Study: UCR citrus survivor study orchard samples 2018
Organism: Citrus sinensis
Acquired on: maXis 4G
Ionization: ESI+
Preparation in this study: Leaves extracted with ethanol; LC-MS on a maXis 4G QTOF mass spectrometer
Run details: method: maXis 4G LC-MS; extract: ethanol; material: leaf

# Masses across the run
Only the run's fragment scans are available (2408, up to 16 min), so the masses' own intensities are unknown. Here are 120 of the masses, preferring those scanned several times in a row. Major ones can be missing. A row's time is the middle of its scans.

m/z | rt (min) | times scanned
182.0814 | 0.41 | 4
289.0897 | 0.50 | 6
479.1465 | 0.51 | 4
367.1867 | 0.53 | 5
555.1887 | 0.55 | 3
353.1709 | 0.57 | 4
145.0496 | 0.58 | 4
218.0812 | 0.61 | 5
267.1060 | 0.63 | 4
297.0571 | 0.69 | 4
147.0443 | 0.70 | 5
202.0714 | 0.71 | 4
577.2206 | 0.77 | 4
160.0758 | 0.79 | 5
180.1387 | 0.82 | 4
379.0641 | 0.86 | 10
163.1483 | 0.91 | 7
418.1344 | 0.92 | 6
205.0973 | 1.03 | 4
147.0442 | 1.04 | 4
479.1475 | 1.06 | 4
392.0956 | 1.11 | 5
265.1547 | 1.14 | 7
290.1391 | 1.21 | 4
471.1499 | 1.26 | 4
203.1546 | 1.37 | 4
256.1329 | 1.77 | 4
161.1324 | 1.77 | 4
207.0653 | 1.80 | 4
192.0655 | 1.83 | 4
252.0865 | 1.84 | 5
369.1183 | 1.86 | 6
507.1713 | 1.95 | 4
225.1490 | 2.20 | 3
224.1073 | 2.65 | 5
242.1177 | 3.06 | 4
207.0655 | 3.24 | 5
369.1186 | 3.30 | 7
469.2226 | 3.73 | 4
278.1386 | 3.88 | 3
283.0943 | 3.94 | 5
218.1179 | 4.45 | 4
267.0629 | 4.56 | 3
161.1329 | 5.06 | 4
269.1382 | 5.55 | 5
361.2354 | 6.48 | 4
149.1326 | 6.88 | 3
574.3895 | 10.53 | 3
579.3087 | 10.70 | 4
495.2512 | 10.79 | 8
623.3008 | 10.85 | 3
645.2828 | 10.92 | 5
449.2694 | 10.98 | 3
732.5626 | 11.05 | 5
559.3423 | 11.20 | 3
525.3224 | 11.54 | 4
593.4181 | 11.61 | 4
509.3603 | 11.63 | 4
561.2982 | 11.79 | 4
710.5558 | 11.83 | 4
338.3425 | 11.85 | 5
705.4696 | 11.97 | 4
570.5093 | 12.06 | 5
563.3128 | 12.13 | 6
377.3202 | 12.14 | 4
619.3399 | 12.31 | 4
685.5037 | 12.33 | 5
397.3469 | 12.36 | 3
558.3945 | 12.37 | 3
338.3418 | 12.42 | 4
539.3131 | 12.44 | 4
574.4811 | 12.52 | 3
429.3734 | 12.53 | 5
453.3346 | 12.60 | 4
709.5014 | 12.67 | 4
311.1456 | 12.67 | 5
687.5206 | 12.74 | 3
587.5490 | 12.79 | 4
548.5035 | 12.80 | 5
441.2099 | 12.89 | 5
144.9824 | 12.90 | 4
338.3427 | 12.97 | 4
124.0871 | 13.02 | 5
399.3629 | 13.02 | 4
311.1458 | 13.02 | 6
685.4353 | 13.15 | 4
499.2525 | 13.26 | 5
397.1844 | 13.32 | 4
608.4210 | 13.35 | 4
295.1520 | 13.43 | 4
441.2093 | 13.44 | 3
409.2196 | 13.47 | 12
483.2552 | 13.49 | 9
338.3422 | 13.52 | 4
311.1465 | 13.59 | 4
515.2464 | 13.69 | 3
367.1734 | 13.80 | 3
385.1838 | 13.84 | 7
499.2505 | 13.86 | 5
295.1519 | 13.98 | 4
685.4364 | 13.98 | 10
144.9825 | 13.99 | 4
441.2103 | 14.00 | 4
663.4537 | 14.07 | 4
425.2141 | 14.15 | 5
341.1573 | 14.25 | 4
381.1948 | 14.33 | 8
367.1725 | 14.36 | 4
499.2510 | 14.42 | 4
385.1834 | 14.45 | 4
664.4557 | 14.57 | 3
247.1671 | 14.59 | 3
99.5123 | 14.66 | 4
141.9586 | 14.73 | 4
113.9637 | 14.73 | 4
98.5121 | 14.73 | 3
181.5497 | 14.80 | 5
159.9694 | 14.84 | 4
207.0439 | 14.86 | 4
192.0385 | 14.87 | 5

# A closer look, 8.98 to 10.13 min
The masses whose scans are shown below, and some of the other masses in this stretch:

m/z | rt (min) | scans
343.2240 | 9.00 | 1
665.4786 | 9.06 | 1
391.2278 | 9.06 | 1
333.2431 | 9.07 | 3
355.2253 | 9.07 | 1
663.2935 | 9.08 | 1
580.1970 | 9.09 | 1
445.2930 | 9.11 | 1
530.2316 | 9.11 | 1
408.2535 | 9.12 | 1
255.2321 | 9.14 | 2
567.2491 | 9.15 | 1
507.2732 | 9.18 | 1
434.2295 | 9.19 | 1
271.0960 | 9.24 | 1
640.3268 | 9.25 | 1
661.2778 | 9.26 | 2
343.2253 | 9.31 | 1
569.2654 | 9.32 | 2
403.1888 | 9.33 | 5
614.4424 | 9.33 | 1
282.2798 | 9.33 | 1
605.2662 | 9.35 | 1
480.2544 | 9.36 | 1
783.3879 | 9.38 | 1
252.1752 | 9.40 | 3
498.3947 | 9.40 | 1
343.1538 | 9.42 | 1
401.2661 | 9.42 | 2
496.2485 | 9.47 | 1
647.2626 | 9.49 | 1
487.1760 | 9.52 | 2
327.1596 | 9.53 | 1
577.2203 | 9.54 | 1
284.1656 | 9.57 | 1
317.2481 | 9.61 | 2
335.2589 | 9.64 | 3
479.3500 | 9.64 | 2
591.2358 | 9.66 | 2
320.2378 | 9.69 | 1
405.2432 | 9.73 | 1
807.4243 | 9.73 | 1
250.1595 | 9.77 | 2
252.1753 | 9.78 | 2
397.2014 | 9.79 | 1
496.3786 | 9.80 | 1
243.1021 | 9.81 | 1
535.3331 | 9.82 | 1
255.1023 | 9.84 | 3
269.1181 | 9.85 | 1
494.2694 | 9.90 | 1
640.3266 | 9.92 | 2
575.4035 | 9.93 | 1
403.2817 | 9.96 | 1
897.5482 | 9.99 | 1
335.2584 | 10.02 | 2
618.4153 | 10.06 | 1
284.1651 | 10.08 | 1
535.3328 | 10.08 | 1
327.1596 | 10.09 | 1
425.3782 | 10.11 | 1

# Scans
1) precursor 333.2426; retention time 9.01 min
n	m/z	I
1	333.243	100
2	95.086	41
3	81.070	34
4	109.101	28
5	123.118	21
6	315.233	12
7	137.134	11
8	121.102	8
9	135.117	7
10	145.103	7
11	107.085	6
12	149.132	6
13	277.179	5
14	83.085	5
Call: Ion formula C21H33O3+; adduct and structure open.
Peak assignments:
- 81.070 C6H9+
- 83.085 C6H11+
- 95.086 C7H11+
- 107.085 C8H11+
- 109.101 C8H13+
- 121.102 C9H13+
- 123.118 C9H15+
- 135.117 C10H15+
- 149.132 C11H17+
- 277.179 C17H25O3+ (loss of C4H8)
- 315.233 C21H31O2+ (loss of H2O)
- 333.243 C21H33O3+ (precursor)

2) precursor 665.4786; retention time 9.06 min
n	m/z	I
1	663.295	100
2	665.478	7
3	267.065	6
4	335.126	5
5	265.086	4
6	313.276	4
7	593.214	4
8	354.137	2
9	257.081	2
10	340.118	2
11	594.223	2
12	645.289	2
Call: Ion formula probably C42H65O6+. Another ion of the same compound would help confirm this. Much of the strong signal is not assigned to this ion.

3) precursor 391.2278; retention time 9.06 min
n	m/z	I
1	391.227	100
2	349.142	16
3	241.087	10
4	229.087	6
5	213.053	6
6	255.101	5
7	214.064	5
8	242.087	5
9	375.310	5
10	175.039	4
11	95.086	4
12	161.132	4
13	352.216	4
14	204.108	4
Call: Fragments with one fitting formula: 161.132 C12H17+, 95.086 C7H11+.

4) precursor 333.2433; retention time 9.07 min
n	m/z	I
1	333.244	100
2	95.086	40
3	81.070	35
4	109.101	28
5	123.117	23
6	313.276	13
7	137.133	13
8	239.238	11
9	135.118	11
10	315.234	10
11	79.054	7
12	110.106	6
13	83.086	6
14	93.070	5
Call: Ion formula C21H33O3+; adduct and structure open.
Peak assignments:
- 79.054 C6H7+
- 81.070 C6H9+
- 83.086 C6H11+
- 93.070 C7H9+
- 95.086 C7H11+
- 109.101 C8H13+
- 123.117 C9H15+
- 135.118 C10H15+
- 333.244 C21H33O3+ (precursor)

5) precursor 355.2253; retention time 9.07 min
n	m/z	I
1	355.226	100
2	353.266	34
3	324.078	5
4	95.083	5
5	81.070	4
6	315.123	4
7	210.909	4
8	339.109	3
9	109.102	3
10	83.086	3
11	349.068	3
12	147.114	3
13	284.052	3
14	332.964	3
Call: Ion formula C21H32NaO3+; adduct and structure open. Another ion of the same compound would help confirm this.

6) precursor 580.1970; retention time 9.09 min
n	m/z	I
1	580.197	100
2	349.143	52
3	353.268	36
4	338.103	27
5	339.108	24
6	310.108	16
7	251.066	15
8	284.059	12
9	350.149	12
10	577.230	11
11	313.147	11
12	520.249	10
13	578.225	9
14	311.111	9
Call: Ion C34H30NO8+, likely [M+H]+ of C34H29NO8; structure open. A better scan would help confirm this.
Peak assignments:
- 310.108 C18H16NO4+
- 311.111 C15H19O7+
- 313.147 C22H19NO+•
- 338.103 C19H16NO5+
- 339.108 C16H19O8+
- 349.143 C22H21O4+
- 580.197 C34H30NO8+ (precursor)

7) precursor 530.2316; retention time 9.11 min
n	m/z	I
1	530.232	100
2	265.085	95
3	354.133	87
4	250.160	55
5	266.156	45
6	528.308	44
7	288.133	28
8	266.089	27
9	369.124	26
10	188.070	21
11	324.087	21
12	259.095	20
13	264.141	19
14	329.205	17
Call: Ion formula probably C27H36N3O6S+.
Peak assignments:
- 188.070 C11H10NO2+
- 264.141 C15H22NOS+
- 266.156 C15H24NOS+
- 288.133 C15H18N3O3+
- 324.087 C18H14NO5+
- 329.205 C20H29N2S+
- 354.133 C20H20NO5+
- 369.124 C17H23NO6S+•
- 530.232 C27H36N3O6S+ (precursor)

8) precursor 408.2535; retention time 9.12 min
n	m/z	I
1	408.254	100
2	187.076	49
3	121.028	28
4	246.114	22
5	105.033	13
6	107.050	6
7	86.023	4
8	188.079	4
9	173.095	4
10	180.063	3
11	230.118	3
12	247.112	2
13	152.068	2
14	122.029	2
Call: Ion formula probably C26H34NO3+. A better scan would help confirm this.
Peak assignments:
- 86.023 C3H4NO2+
- 105.033 C7H5O+
- 107.050 C7H7O+
- 121.028 C7H5O2+
- 187.076 C12H11O2+
- 230.118 C14H16NO2+
- 247.112 C18H15O+
- 408.254 C26H34NO3+ (precursor)

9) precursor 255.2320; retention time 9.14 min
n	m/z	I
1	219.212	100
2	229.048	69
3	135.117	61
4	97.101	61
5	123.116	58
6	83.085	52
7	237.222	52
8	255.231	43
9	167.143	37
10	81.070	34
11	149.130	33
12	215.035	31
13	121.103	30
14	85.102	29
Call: Ion formula C16H31O2+; adduct and structure open. Likely class: Fatty Acyls.
Peak assignments:
- 81.070 C6H9+
- 83.085 C6H11+
- 85.102 C6H13+
- 97.101 C7H13+
- 123.116 C9H15+
- 135.117 C10H15+
- 167.143 C11H19O+ (loss of C5H12O)
- 237.222 C16H29O+ (loss of H2O)
- 255.231 C16H31O2+ (precursor)

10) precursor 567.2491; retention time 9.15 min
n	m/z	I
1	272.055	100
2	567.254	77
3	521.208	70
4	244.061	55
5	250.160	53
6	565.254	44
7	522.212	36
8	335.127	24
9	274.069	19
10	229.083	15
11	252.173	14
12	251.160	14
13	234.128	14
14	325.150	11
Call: Losses from the precursor: C2H6O to 521.208.

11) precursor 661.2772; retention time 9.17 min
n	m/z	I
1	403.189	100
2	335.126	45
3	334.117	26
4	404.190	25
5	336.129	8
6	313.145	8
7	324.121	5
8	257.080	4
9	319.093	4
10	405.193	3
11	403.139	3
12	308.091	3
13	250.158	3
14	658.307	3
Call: Ion C39H42NaO8+, likely [M+Na]+ of C39H42O8; structure open.
Peak assignments:
- 334.117 C19H19NaO4+•
- 335.126 C19H20NaO4+

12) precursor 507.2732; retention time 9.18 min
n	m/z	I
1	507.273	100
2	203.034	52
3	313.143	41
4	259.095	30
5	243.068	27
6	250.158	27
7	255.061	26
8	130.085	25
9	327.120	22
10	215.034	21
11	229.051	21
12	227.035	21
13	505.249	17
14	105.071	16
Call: Unassigned.

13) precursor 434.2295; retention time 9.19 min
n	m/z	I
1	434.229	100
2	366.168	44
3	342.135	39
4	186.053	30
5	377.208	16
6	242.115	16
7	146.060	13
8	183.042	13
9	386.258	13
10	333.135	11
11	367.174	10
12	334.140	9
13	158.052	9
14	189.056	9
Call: Ion formula probably C23H28N7O2+.
Peak assignments:
- 146.060 C9H8NO+
- 186.053 C9H6N4O+•
- 242.115 C11H12N7+
- 333.135 C19H17N4O2+
- 334.140 C17H16N7O+
- 342.135 C20H16N5O+
- 366.168 C18H20N7O2+ (loss of C5H8)
- 377.208 C21H25N6O+ (loss of C2H3NO)
- 434.229 C23H28N7O2+ (precursor)
Structure candidates for C23H27N7O2 [M+H]+, most likely first:
- CC(=O)c1cc2cnc(Nc3ccc(N4CCNCC4)cn3)nc2n(C2CCCC2)c1=O: 0.29
- other: 0.71

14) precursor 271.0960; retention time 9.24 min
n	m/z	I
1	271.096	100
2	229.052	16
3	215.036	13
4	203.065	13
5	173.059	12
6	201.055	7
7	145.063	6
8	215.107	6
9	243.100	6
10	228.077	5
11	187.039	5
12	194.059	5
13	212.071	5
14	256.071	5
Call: Ion formula C16H15O4+; adduct and structure open. A better scan would help confirm this.

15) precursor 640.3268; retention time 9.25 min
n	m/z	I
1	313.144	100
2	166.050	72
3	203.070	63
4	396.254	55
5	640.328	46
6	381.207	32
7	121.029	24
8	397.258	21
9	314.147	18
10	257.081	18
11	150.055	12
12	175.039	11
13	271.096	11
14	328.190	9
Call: Tentative formulas, best first: C31H50N3O9S+ 0.10.

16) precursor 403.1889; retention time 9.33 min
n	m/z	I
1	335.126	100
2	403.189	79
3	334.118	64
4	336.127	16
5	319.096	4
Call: Ion C24H28NaO4+, likely [M+Na]+ of C24H28O4; structure open.
Peak assignments:
- 334.118 C19H19NaO4+•
- 335.126 C19H20NaO4+ (loss of C5H8)
- 403.189 C24H28NaO4+ (precursor)
Structure candidates for C24H28O4 [M+Na]+, most likely first:
- Ponfolin, C=CC(C)(C)Oc1c2c(c(C(C)(C)C=C)c3oc(=O)ccc13)OC(C)(C)C=C2: 0.26
- Clausarin, C=CC(C)(C)c1cc2c(O)c3c(c(C(C)(C)C=C)c2oc1=O)OC(C)(C)C=C3: 0.04
- other: 0.70

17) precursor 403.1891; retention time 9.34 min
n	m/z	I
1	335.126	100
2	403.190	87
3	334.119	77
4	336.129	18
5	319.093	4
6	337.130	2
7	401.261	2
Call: Ion C24H28NaO4+, likely [M+Na]+ of C24H28O4; structure open.
Peak assignments:
- 319.093 C18H16NaO4+ (loss of C6H12)
- 334.119 C19H19NaO4+•
- 335.126 C19H20NaO4+ (loss of C5H8)
- 403.190 C24H28NaO4+ (precursor)
Structure candidates for C24H28O4 [M+Na]+, most likely first:
- Ponfolin, C=CC(C)(C)Oc1c2c(c(C(C)(C)C=C)c3oc(=O)ccc13)OC(C)(C)C=C2: 0.26
- Clausarin, C=CC(C)(C)c1cc2c(O)c3c(c(C(C)(C)C=C)c2oc1=O)OC(C)(C)C=C3: 0.04
- other: 0.70

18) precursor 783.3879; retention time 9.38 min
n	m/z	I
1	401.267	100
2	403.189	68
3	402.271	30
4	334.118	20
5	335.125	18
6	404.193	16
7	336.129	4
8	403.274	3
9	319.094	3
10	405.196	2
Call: Ion formula C48H56NaO8+; adduct and structure open. Another ion of the same compound would help confirm this.
Peak assignments:
- 335.125 C19H20NaO4+

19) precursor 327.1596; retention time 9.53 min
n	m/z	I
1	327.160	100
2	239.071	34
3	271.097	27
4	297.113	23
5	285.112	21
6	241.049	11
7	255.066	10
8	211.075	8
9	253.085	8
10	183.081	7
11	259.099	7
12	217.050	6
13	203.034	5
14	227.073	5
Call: Ion C20H23O4+, likely [M+H]+ of C20H22O4; structure open.
Peak assignments:
- 183.081 C13H11O+
- 203.034 C11H7O4+
- 211.075 C14H11O2+
- 217.050 C12H9O4+
- 239.071 C15H11O3+ (loss of C5H12O)
- 241.049 C14H9O4+ (loss of C6H14)
- 253.085 C16H13O3+ (loss of C4H10O)
- 255.066 C15H11O4+ (loss of C5H12)
- 271.097 C16H15O4+ (loss of C4H8)
- 285.112 C17H17O4+ (loss of C3H6)
- 297.113 C18H17O4+ (loss of C2H6)
- 327.160 C20H23O4+ (precursor)
Structure candidates for C20H22O4 [M+H]+, most likely first:
- Dentatin, C=CC(C)(C)c1c2c(c(OC)c3ccc(=O)oc13)C=CC(C)(C)O2: 0.29
- C=CC(C)(C)c1c(OC)c2c(c3ccc(=O)oc13)OC(C)(C)C=C2: 0.17
- other: 0.54

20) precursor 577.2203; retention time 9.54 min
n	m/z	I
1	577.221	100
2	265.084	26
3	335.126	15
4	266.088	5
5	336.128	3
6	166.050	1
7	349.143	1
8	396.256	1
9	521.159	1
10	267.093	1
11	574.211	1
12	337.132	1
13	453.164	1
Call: Ion C34H34NaO7+, likely [M+Na]+ of C34H34O7; structure open. Likely class: Coumarins and derivatives.
Peak assignments:
- 265.084 C15H14NaO3+
- 577.221 C34H34NaO7+ (precursor)
Structure candidates for C34H34O7 [M+Na]+, most likely first:
- C=CC(C)(C)c1c2c3c(c4ccc(=O)oc14)OC(C)(C=Cc1c(OC)ccc4ccc(=O)oc14)CC3CC(C)(C)O2: 0.12
- C=CC(C)(C)c1c2c3c(c4ccc(=O)oc14)OC(C)(C=Cc1cc4ccc(=O)oc4cc1OC)CC3CC(C)(C)O2 (in silico): 0.07
- other: 0.81

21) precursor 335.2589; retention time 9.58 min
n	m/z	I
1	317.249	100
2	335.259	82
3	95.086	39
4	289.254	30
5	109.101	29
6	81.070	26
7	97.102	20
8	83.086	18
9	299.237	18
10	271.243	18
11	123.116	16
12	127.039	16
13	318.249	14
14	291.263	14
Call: Ion formula C21H35O3+; adduct and structure open.
Peak assignments:
- 81.070 C6H9+
- 83.086 C6H11+
- 95.086 C7H11+
- 97.102 C7H13+
- 109.101 C8H13+
- 123.116 C9H15+
- 127.039 C6H7O3+
- 271.243 C20H31+ (loss of CH2O2 + H2O)
- 299.237 C21H31O+ (loss of 2 H2O)
- 317.249 C21H33O2+ (loss of H2O)
- 335.259 C21H35O3+ (precursor)

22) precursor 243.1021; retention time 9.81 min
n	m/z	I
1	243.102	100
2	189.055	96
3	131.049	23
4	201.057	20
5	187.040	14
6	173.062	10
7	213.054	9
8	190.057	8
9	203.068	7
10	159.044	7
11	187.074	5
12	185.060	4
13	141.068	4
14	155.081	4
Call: Ion formula C15H15O3+; adduct and structure open. Likely class: Coumarins and derivatives.
Peak assignments:
- 131.049 C9H7O+
- 159.044 C10H7O2+ (loss of C5H8O)
- 185.060 C12H9O2+ (loss of C3H6O)
- 187.040 C11H7O3+ (loss of C4H8)
- 189.055 C11H9O3+ (loss of C4H6)
- 213.054 C13H9O3+ (loss of C2H6)
- 243.102 C15H15O3+ (precursor)

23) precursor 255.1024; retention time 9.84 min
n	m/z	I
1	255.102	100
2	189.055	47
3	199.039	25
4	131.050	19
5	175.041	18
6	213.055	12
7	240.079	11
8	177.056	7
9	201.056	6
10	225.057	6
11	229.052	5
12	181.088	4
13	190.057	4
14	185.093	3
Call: Ion formula C16H15O3+; adduct and structure open. Likely class: Coumarins and derivatives.
Peak assignments:
- 131.050 C9H7O+
- 189.055 C11H9O3+ (loss of C5H6)
- 199.039 C12H7O3+ (loss of C4H8)
- 213.055 C13H9O3+ (loss of C3H6)
- 240.079 C15H12O3+•
- 255.102 C16H15O3+ (precursor)

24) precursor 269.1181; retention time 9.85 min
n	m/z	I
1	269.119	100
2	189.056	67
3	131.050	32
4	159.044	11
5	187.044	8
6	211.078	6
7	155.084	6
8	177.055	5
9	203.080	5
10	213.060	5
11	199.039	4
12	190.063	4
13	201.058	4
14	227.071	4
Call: Ion formula C17H17O3+; adduct and structure open. A better scan would help confirm this.

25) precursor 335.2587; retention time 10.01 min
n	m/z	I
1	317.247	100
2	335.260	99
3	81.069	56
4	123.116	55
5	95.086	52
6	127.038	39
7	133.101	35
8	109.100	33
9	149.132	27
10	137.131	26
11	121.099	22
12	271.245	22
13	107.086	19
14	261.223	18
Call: Ion formula C21H35O3+; adduct and structure open.
Peak assignments:
- 81.069 C6H9+
- 95.086 C7H11+
- 107.086 C8H11+
- 109.100 C8H13+
- 123.116 C9H15+
- 127.038 C6H7O3+
- 133.101 C10H13+
- 149.132 C11H17+
- 317.247 C21H33O2+ (loss of H2O)
- 335.260 C21H35O3+ (precursor)

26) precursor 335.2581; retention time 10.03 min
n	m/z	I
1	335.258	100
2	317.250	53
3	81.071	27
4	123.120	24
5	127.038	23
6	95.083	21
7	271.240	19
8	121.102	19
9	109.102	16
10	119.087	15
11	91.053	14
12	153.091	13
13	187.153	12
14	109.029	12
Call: Ion formula C21H35O3+; adduct and structure open.

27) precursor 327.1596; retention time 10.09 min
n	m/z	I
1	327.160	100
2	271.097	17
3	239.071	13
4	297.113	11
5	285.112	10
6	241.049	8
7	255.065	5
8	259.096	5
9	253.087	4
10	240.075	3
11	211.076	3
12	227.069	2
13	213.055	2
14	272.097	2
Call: Ion C20H23O4+, likely [M+H]+ of C20H22O4; structure open.
Peak assignments:
- 211.076 C14H11O2+
- 213.055 C13H9O3+
- 239.071 C15H11O3+ (loss of C5H12O)
- 241.049 C14H9O4+ (loss of C6H14)
- 253.087 C16H13O3+ (loss of C4H10O)
- 255.065 C15H11O4+ (loss of C5H12)
- 259.096 C15H15O4+ (loss of C5H8)
- 271.097 C16H15O4+ (loss of C4H8)
- 285.112 C17H17O4+ (loss of C3H6)
- 327.160 C20H23O4+ (precursor)
Structure candidates for C20H22O4 [M+H]+, most likely first:
- Dentatin, C=CC(C)(C)c1c2c(c(OC)c3ccc(=O)oc13)C=CC(C)(C)O2: 0.29
- C=CC(C)(C)c1c(OC)c2c(c3ccc(=O)oc13)OC(C)(C)C=C2: 0.17
- other: 0.54

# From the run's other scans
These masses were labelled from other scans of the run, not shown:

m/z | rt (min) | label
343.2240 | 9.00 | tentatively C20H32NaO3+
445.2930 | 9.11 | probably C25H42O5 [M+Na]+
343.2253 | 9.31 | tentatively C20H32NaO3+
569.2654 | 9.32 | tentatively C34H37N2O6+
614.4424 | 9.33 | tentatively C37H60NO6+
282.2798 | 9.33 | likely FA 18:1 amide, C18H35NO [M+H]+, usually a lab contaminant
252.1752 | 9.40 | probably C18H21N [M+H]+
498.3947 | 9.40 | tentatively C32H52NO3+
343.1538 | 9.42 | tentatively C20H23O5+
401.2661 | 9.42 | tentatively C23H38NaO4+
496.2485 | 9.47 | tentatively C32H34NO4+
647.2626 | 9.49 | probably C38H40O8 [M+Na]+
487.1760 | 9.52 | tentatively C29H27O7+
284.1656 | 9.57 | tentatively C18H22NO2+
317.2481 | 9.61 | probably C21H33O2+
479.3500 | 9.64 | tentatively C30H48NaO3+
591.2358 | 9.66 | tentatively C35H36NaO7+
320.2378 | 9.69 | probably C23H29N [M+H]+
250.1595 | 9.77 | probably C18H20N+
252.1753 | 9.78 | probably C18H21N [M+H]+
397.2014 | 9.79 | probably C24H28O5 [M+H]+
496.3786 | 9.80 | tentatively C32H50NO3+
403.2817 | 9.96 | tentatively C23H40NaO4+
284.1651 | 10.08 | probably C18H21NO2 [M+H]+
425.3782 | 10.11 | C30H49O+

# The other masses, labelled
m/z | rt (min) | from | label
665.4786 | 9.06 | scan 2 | tentatively C42H65O6+ (the spectrum may be mixed)
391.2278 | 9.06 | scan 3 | unknown
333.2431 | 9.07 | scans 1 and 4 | C21H33O3+
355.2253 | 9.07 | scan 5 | probably C21H32NaO3+
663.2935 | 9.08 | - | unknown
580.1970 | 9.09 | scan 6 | probably C34H29NO8 [M+H]+
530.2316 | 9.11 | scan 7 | tentatively C27H36N3O6S+
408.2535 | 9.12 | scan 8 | tentatively C26H34NO3+
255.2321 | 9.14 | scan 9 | C16H31O2+
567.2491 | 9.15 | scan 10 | unknown
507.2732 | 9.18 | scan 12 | unknown
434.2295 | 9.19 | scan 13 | tentatively C23H28N7O2+
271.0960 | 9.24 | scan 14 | probably C16H15O4+
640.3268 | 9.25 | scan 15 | unknown
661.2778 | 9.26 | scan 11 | probably C39H42O8 [M+Na]+
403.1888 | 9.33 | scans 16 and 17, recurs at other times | probably C24H28O4 [M+Na]+ (perhaps background, or a peak's tail)
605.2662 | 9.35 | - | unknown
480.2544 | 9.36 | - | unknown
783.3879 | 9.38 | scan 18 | probably C48H56NaO8+
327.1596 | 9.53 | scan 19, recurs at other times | probably C20H22O4 [M+H]+ (perhaps background, or a peak's tail)
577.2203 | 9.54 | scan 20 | probably C34H34O7 [M+Na]+
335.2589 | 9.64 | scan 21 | C21H35O3+
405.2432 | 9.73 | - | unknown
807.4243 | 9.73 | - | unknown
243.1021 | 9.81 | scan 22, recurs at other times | C15H15O3+ (perhaps background, or a peak's tail)
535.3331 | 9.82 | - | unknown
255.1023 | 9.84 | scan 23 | C16H15O3+
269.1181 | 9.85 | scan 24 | probably C17H17O3+
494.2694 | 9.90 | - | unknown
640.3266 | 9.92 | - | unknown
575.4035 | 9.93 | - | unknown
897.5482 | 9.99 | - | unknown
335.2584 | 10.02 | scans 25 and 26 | C21H35O3+
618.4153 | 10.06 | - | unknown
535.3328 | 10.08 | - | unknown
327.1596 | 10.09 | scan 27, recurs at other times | probably C20H22O4 [M+H]+ (perhaps background, or a peak's tail)